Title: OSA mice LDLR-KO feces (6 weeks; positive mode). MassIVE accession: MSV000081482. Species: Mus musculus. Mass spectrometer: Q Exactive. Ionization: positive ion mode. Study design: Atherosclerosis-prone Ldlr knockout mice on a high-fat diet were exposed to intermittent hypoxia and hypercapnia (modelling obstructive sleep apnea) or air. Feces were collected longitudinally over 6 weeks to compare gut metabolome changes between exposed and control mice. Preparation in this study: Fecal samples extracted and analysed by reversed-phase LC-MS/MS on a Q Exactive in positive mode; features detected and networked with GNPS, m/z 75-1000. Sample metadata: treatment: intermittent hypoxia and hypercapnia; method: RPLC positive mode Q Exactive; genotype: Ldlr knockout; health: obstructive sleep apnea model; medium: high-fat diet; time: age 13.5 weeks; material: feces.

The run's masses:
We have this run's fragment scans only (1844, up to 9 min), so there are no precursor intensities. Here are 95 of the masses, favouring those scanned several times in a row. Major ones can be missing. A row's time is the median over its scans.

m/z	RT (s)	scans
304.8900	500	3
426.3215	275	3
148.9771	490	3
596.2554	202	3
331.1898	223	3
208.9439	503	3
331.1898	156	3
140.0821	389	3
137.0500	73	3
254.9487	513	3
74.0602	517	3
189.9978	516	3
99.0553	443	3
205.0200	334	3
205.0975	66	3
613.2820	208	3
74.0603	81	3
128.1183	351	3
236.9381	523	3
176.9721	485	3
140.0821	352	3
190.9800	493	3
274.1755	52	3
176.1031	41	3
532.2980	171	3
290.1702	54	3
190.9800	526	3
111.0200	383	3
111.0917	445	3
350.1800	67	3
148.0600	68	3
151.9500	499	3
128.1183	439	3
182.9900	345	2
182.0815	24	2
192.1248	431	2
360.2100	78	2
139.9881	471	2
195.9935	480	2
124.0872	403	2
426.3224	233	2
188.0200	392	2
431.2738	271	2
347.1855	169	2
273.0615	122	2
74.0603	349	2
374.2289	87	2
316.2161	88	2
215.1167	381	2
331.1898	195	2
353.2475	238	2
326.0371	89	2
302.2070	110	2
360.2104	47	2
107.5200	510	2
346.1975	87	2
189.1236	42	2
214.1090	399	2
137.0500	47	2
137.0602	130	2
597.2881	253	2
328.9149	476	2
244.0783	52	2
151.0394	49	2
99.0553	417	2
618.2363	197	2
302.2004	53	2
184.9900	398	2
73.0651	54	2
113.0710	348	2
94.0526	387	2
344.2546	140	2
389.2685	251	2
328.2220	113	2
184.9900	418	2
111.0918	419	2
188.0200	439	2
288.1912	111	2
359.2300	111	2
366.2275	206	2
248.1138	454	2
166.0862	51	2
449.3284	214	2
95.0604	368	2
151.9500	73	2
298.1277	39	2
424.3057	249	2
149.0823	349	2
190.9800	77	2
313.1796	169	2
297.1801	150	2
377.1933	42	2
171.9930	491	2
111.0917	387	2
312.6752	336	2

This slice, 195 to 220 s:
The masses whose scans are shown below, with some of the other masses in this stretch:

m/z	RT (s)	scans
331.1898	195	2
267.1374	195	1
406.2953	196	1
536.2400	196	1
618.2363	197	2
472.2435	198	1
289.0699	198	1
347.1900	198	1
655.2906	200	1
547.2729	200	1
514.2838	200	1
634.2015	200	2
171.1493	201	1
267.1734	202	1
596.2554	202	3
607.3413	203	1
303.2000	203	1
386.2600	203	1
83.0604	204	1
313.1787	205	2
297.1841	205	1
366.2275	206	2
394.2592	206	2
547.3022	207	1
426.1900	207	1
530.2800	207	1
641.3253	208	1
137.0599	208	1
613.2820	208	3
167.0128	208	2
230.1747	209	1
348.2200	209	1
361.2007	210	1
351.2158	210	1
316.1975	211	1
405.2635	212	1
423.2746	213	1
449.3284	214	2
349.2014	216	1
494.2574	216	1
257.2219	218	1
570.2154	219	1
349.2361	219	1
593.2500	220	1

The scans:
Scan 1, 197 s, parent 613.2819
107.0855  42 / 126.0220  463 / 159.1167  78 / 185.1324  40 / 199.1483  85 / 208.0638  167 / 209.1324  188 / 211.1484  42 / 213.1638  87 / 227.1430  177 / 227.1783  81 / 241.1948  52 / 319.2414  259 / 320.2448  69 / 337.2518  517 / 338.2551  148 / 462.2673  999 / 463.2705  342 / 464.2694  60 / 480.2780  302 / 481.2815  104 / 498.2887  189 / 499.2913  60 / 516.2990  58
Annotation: [M+NH4]+ of C26H45NO10S2; a weak lead is 3-Sulfocholyltaurine, CC(CCC(=O)NCCS(=O)(=O)O)C1CCC2C3C(O)CC4CC(OS(=O)(=O)O)CCC4(C)C3CC(O)C12C or something close to it. Class: Steroids and steroid derivatives.
Ranked candidates for C26H45NO10S2 [M+NH4]+:
- 3-Sulfocholyltaurine, CC(CCC(=O)NCCS(=O)(=O)O)C1CCC2C3C(O)CC4CC(OS(=O)(=O)O)CCC4(C)C3CC(O)C12C (28%)
- CC(CCC(=O)NCCS(=O)(=O)O)C1CCC2C3C(OS(=O)(=O)O)CC4CC(O)CCC4(C)C3CC(O)C12C (14%)
- CC(CCC(=O)NCCS(=O)(=O)O)C1CCC2C3C(O)CC4CC(O)CCC4(C)C3CC(OS(=O)(=O)O)C12C (in silico) (3%)
- not listed (55%)

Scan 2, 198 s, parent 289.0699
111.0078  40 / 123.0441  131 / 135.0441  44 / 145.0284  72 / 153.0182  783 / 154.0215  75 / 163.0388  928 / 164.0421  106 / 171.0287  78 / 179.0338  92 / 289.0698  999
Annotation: Likely Eriodictyol, O=C1CC(c2ccc(O)c(O)c2)Oc2cc(O)cc(O)c21 or a close isomer (C15H12O6, [M+H]+).
Ranked candidates for C15H12O6 [M+H]+:
- Eriodictyol, O=C1CC(c2ccc(O)c(O)c2)Oc2cc(O)cc(O)c21 (47%)
- 2',3,4,4',6'-pentahydroxychalcone, O=C(C=Cc1ccc(O)c(O)c1)c1c(O)cc(O)cc1O (22%)
- not listed (31%)

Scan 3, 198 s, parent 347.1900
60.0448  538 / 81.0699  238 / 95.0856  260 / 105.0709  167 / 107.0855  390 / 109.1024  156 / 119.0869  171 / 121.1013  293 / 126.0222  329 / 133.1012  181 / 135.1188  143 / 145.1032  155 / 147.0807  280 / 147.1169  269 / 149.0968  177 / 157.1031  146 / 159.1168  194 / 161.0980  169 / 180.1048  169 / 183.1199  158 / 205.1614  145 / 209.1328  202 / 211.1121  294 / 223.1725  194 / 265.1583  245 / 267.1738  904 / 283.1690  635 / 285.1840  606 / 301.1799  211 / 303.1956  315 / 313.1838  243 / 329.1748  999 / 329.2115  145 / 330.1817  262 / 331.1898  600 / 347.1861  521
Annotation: Fragments with one fitting formula: 147.1169 C11H15+, 121.1013 C9H13+, 107.0855 C8H11+, 95.0856 C7H11+, 60.0448 C2H6NO+. No confident formula. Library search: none.

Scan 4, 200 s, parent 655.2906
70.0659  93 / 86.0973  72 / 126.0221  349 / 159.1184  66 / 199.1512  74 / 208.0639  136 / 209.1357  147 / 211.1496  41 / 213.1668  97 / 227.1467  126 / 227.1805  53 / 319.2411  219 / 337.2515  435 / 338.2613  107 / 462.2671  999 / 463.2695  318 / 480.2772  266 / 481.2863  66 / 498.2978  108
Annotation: Ion C28H51N2O11S2+, likely [M+NH4]+ of C28H47NO11S2; structure open.

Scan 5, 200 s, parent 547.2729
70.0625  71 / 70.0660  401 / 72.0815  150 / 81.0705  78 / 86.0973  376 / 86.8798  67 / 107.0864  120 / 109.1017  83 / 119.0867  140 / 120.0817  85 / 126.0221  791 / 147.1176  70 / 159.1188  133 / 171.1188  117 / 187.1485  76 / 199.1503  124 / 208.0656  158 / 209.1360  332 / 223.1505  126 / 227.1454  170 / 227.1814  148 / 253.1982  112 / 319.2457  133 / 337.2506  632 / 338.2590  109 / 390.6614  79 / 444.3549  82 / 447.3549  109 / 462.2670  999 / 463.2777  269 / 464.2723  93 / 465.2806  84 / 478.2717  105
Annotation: Fragments with one fitting formula: 120.0817 C8H10N+, 107.0864 C8H11+, 86.0973 C5H12N+, 72.0815 C4H10N+, 70.0660 C4H8N+. Commonly read as 86.0973 (leucine or isoleucine immonium), 70.0660 (proline immonium), though other structures fit. No confident formula. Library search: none.

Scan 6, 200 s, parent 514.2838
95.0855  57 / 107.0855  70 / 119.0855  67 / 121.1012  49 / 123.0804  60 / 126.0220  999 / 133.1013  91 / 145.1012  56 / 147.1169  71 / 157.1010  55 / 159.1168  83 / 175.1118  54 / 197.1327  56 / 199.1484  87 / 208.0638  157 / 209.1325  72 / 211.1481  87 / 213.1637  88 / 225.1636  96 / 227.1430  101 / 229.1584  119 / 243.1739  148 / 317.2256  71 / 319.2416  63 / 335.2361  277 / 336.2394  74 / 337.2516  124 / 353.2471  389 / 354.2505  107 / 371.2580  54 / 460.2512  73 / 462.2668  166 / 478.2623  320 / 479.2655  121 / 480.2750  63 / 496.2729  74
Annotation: Mass differences fit 2 H2O to 478.2623. Likely CC(CCC(=O)NCCS(=O)(=O)O)C1CCC2C3C(O)CC4CC(=O)CCC4(C)C3CC(O)C12C or a close isomer (C26H43NO7S, [M+H]+).

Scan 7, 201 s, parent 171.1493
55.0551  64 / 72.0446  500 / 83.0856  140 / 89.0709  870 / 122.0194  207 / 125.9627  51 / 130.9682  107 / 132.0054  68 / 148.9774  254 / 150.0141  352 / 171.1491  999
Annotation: Tentatively 3-Cyclohexyl-1,1-dimethylurea, CN(C)C(=O)NC1CCCCC1 (C9H18N2O, [M+H]+).
Ranked candidates for C9H18N2O [M+H]+:
- 3-Cyclohexyl-1,1-dimethylurea, CN(C)C(=O)NC1CCCCC1 (62%)
- not listed (38%)

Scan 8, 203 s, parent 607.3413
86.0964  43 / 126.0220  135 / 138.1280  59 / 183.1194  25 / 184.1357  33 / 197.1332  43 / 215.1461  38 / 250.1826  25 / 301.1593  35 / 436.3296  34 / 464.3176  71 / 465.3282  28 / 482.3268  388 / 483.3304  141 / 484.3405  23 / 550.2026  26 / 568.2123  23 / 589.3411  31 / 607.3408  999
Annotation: Fragments with one fitting formula: 138.1280 C9H16N+, 86.0964 C5H12N+. Candidate ion formulas, none certain: C32H51N2O7S+, score 0.14. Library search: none.

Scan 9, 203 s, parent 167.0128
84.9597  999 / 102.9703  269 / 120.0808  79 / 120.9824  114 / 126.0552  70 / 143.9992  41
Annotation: Likely calcium adduct ion: CaC5H7N2O2+.

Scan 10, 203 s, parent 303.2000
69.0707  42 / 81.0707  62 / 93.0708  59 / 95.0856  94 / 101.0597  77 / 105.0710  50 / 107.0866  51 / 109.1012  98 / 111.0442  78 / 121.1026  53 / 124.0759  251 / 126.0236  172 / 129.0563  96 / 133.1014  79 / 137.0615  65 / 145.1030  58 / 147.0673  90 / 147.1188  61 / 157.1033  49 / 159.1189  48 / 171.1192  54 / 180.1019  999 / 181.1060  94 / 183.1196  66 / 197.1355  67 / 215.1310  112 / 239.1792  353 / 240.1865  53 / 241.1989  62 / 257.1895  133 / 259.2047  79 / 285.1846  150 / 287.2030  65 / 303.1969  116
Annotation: Fragments with one fitting formula: 109.1012 C8H13+, 95.0856 C7H11+, 93.0708 C7H9+, 81.0707 C6H9+. No confident formula. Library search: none.

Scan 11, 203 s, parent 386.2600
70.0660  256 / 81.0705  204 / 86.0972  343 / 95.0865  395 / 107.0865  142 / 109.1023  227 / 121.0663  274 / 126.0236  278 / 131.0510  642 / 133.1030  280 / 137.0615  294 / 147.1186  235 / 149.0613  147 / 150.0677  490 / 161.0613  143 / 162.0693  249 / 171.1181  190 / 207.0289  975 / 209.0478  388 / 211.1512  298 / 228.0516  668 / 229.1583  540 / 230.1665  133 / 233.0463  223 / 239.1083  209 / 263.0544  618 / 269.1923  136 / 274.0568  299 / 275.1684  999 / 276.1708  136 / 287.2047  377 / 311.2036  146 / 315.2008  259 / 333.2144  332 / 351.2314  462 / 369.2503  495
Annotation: Fragments with one fitting formula: 107.0865 C8H11+, 86.0972 C5H12N+, 81.0705 C6H9+, 70.0660 C4H8N+. Commonly read as 86.0972 (leucine or isoleucine immonium), 70.0660 (proline immonium), though other structures fit. No confident formula. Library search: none.

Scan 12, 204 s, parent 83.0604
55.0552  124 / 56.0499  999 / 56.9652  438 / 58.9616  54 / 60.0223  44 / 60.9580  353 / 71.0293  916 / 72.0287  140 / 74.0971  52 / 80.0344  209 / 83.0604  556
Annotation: Mass differences fit HCN to 56.0499. Ion formula C4H7N2+; adduct and structure open. A better scan would help confirm this. Some main peaks are unassigned, so the spectrum may be mixed.

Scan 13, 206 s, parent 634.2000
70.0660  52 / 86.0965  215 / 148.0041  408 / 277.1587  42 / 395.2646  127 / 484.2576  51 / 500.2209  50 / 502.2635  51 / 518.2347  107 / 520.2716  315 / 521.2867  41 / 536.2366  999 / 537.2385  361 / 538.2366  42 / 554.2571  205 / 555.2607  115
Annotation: Fragments with one fitting formula: 86.0965 C5H12N+, 70.0660 C4H8N+. Commonly read as 86.0965 (leucine or isoleucine immonium), though other structures fit. No confident formula. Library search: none.

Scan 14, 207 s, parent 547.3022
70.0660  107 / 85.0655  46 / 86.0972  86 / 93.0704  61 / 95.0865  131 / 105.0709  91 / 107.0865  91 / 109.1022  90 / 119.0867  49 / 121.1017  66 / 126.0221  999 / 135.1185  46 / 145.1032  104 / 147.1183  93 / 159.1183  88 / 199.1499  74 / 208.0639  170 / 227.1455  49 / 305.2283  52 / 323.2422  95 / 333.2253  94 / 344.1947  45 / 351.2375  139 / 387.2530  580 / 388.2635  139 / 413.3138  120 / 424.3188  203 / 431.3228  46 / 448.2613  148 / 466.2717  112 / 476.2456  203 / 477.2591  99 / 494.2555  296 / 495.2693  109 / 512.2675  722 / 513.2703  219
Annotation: Mass differences fit H2O + NH3 to 512.2675. Fragments with one fitting formula: 121.1017 C9H13+, 93.0704 C7H9+, 86.0972 C5H12N+, 70.0660 C4H8N+. No confident formula. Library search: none.

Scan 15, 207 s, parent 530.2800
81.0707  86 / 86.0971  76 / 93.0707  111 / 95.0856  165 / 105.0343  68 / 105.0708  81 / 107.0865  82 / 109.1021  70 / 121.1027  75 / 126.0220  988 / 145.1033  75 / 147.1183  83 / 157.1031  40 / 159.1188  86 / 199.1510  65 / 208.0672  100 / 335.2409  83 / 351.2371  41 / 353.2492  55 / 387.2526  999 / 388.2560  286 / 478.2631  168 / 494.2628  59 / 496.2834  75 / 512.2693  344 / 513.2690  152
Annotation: Best ion formula, uncertain: C26H44NO8S+.

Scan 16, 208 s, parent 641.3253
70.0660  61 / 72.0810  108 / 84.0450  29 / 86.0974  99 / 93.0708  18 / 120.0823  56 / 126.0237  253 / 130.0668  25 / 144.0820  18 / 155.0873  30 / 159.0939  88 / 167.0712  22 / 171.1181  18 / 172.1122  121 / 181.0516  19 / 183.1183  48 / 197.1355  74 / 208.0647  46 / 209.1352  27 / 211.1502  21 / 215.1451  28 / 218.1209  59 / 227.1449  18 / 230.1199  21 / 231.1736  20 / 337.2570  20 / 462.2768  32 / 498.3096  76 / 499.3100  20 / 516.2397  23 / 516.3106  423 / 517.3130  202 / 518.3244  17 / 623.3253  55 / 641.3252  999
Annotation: Fragments with one fitting formula: 172.1122 C12H14N+, 86.0974 C5H12N+, 84.0450 C4H6NO+, 72.0810 C4H10N+, 70.0660 C4H8N+. Commonly read as 86.0974 (leucine or isoleucine immonium), though other structures fit. No confident formula. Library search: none.

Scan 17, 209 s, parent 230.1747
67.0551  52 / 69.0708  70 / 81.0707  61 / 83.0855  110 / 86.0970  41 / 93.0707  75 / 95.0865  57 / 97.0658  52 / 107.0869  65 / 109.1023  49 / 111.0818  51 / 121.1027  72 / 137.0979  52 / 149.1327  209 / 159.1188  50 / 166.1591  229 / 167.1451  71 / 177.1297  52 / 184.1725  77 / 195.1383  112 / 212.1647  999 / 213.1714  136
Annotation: Ion C12H24NO3+, likely [M+H]+ of C12H23NO3; structure open.
Ranked candidates for C12H23NO3 [M+H]+:
- 12-amino-12-oxododecanoic acid, NC(=O)CCCCCCCCCCC(=O)O (in silico) (21%)
- not listed (79%)

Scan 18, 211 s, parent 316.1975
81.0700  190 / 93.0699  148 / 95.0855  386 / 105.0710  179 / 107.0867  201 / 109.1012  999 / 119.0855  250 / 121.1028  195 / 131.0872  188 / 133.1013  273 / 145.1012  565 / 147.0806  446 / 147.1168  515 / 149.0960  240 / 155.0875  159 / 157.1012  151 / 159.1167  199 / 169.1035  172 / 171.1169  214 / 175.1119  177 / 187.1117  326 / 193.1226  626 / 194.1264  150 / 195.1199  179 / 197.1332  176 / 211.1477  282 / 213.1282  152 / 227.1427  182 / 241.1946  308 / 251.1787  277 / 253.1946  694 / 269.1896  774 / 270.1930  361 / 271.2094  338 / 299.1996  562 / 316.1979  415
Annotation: Best ion formula, uncertain: C20H27O3+. The selected precursor is its M+1 isotope peak.

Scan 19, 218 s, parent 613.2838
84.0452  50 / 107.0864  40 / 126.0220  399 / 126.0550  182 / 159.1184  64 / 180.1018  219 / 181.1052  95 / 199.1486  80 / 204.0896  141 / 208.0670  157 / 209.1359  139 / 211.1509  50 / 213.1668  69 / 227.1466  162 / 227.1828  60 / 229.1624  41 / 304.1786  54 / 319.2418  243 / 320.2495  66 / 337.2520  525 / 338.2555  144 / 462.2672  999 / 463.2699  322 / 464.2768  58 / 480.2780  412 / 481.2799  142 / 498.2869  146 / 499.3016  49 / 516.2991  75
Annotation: [M+NH4]+ of C26H45NO10S2; a weak lead is 3-Sulfocholyltaurine, CC(CCC(=O)NCCS(=O)(=O)O)C1CCC2C3C(O)CC4CC(OS(=O)(=O)O)CCC4(C)C3CC(O)C12C or something close to it. Class: Steroids and steroid derivatives.
Ranked candidates for C26H45NO10S2 [M+NH4]+:
- 3-Sulfocholyltaurine, CC(CCC(=O)NCCS(=O)(=O)O)C1CCC2C3C(O)CC4CC(OS(=O)(=O)O)CCC4(C)C3CC(O)C12C (13%)
- CC(CCC(=O)NCCS(=O)(=O)O)C1CCC2C3C(OS(=O)(=O)O)CC4CC(O)CCC4(C)C3CC(O)C12C (6%)
- CC(CCC(=O)NCCS(=O)(=O)O)C1CCC2C3C(OS(=O)(=O)O)C(O)C4CC(O)CCC4(C)C3CCC12C (4%)
- not listed (77%)

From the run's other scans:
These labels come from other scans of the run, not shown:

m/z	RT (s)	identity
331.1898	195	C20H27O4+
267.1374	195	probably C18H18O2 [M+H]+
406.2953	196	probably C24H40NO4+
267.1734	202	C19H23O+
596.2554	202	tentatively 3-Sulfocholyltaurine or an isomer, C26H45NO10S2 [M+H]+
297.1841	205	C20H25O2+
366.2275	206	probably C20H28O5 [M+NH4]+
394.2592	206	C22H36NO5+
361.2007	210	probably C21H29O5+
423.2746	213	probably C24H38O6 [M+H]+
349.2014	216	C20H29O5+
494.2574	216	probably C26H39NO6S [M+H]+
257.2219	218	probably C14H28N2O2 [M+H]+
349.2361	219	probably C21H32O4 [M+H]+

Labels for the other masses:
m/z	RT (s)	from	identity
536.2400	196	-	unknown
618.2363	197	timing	probably [M+Na]+ of the molecule that gives 596.2554 (tentatively 3-Sulfocholyltaurine or an isomer)
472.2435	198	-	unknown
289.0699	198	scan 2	likely Eriodictyol or an isomer, C15H12O6 [M+H]+
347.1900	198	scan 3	unknown
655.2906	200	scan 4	probably C28H47NO11S2 [M+NH4]+
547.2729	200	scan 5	unknown
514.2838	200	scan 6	likely CC(CCC(=O)NCCS(=O)(=O)O)C1CCC2C3C(O)CC4CC(=O)CCC4(C)C3CC(O)C12C or an isomer, C26H43NO7S [M+H]+
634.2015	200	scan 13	unknown
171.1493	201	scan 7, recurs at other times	tentatively 3-Cyclohexyl-1,1-dimethylurea, C9H18N2O [M+H]+ (perhaps background, or a peak's tail)
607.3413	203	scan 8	unknown
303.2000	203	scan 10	unknown
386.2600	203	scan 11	unknown
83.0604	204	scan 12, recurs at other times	probably C4H7N2+ (the spectrum may be mixed) (perhaps background, or a peak's tail)
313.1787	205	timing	probably [M+H-2H2O]+ of the molecule that gives 366.2275 (C20H28O5)
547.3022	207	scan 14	unknown
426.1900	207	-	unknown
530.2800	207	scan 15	tentatively C26H44NO8S+
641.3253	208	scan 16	unknown
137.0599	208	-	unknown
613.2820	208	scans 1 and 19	tentatively 3-Sulfocholyltaurine or an isomer, C26H45NO10S2 [M+NH4]+
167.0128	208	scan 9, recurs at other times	probably a calcium adduct ion (perhaps background, or a peak's tail)
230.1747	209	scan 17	probably C12H23NO3 [M+H]+
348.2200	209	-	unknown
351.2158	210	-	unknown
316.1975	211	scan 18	perhaps an isotope peak of C20H27O3+
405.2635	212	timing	probably [M+H-H2O]+ of the molecule that gives 423.2746 (C24H38O6)
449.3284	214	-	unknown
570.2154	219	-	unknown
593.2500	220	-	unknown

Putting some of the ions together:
- At 202 s, 2 masses probably come from one molecule, tentatively 3-Sulfocholyltaurine or an isomer (C26H45NO10S2): 596.2554 [M+H]+ and 618.2363 [M+Na]+.
- At 206 s, 2 masses probably come from one molecule, C20H28O5: 366.2275 [M+NH4]+ and 313.1787 [M+H-2H2O]+.
- At 213 s, 2 masses probably come from one molecule, C24H38O6: 423.2746 [M+H]+ and 405.2635 [M+H-H2O]+.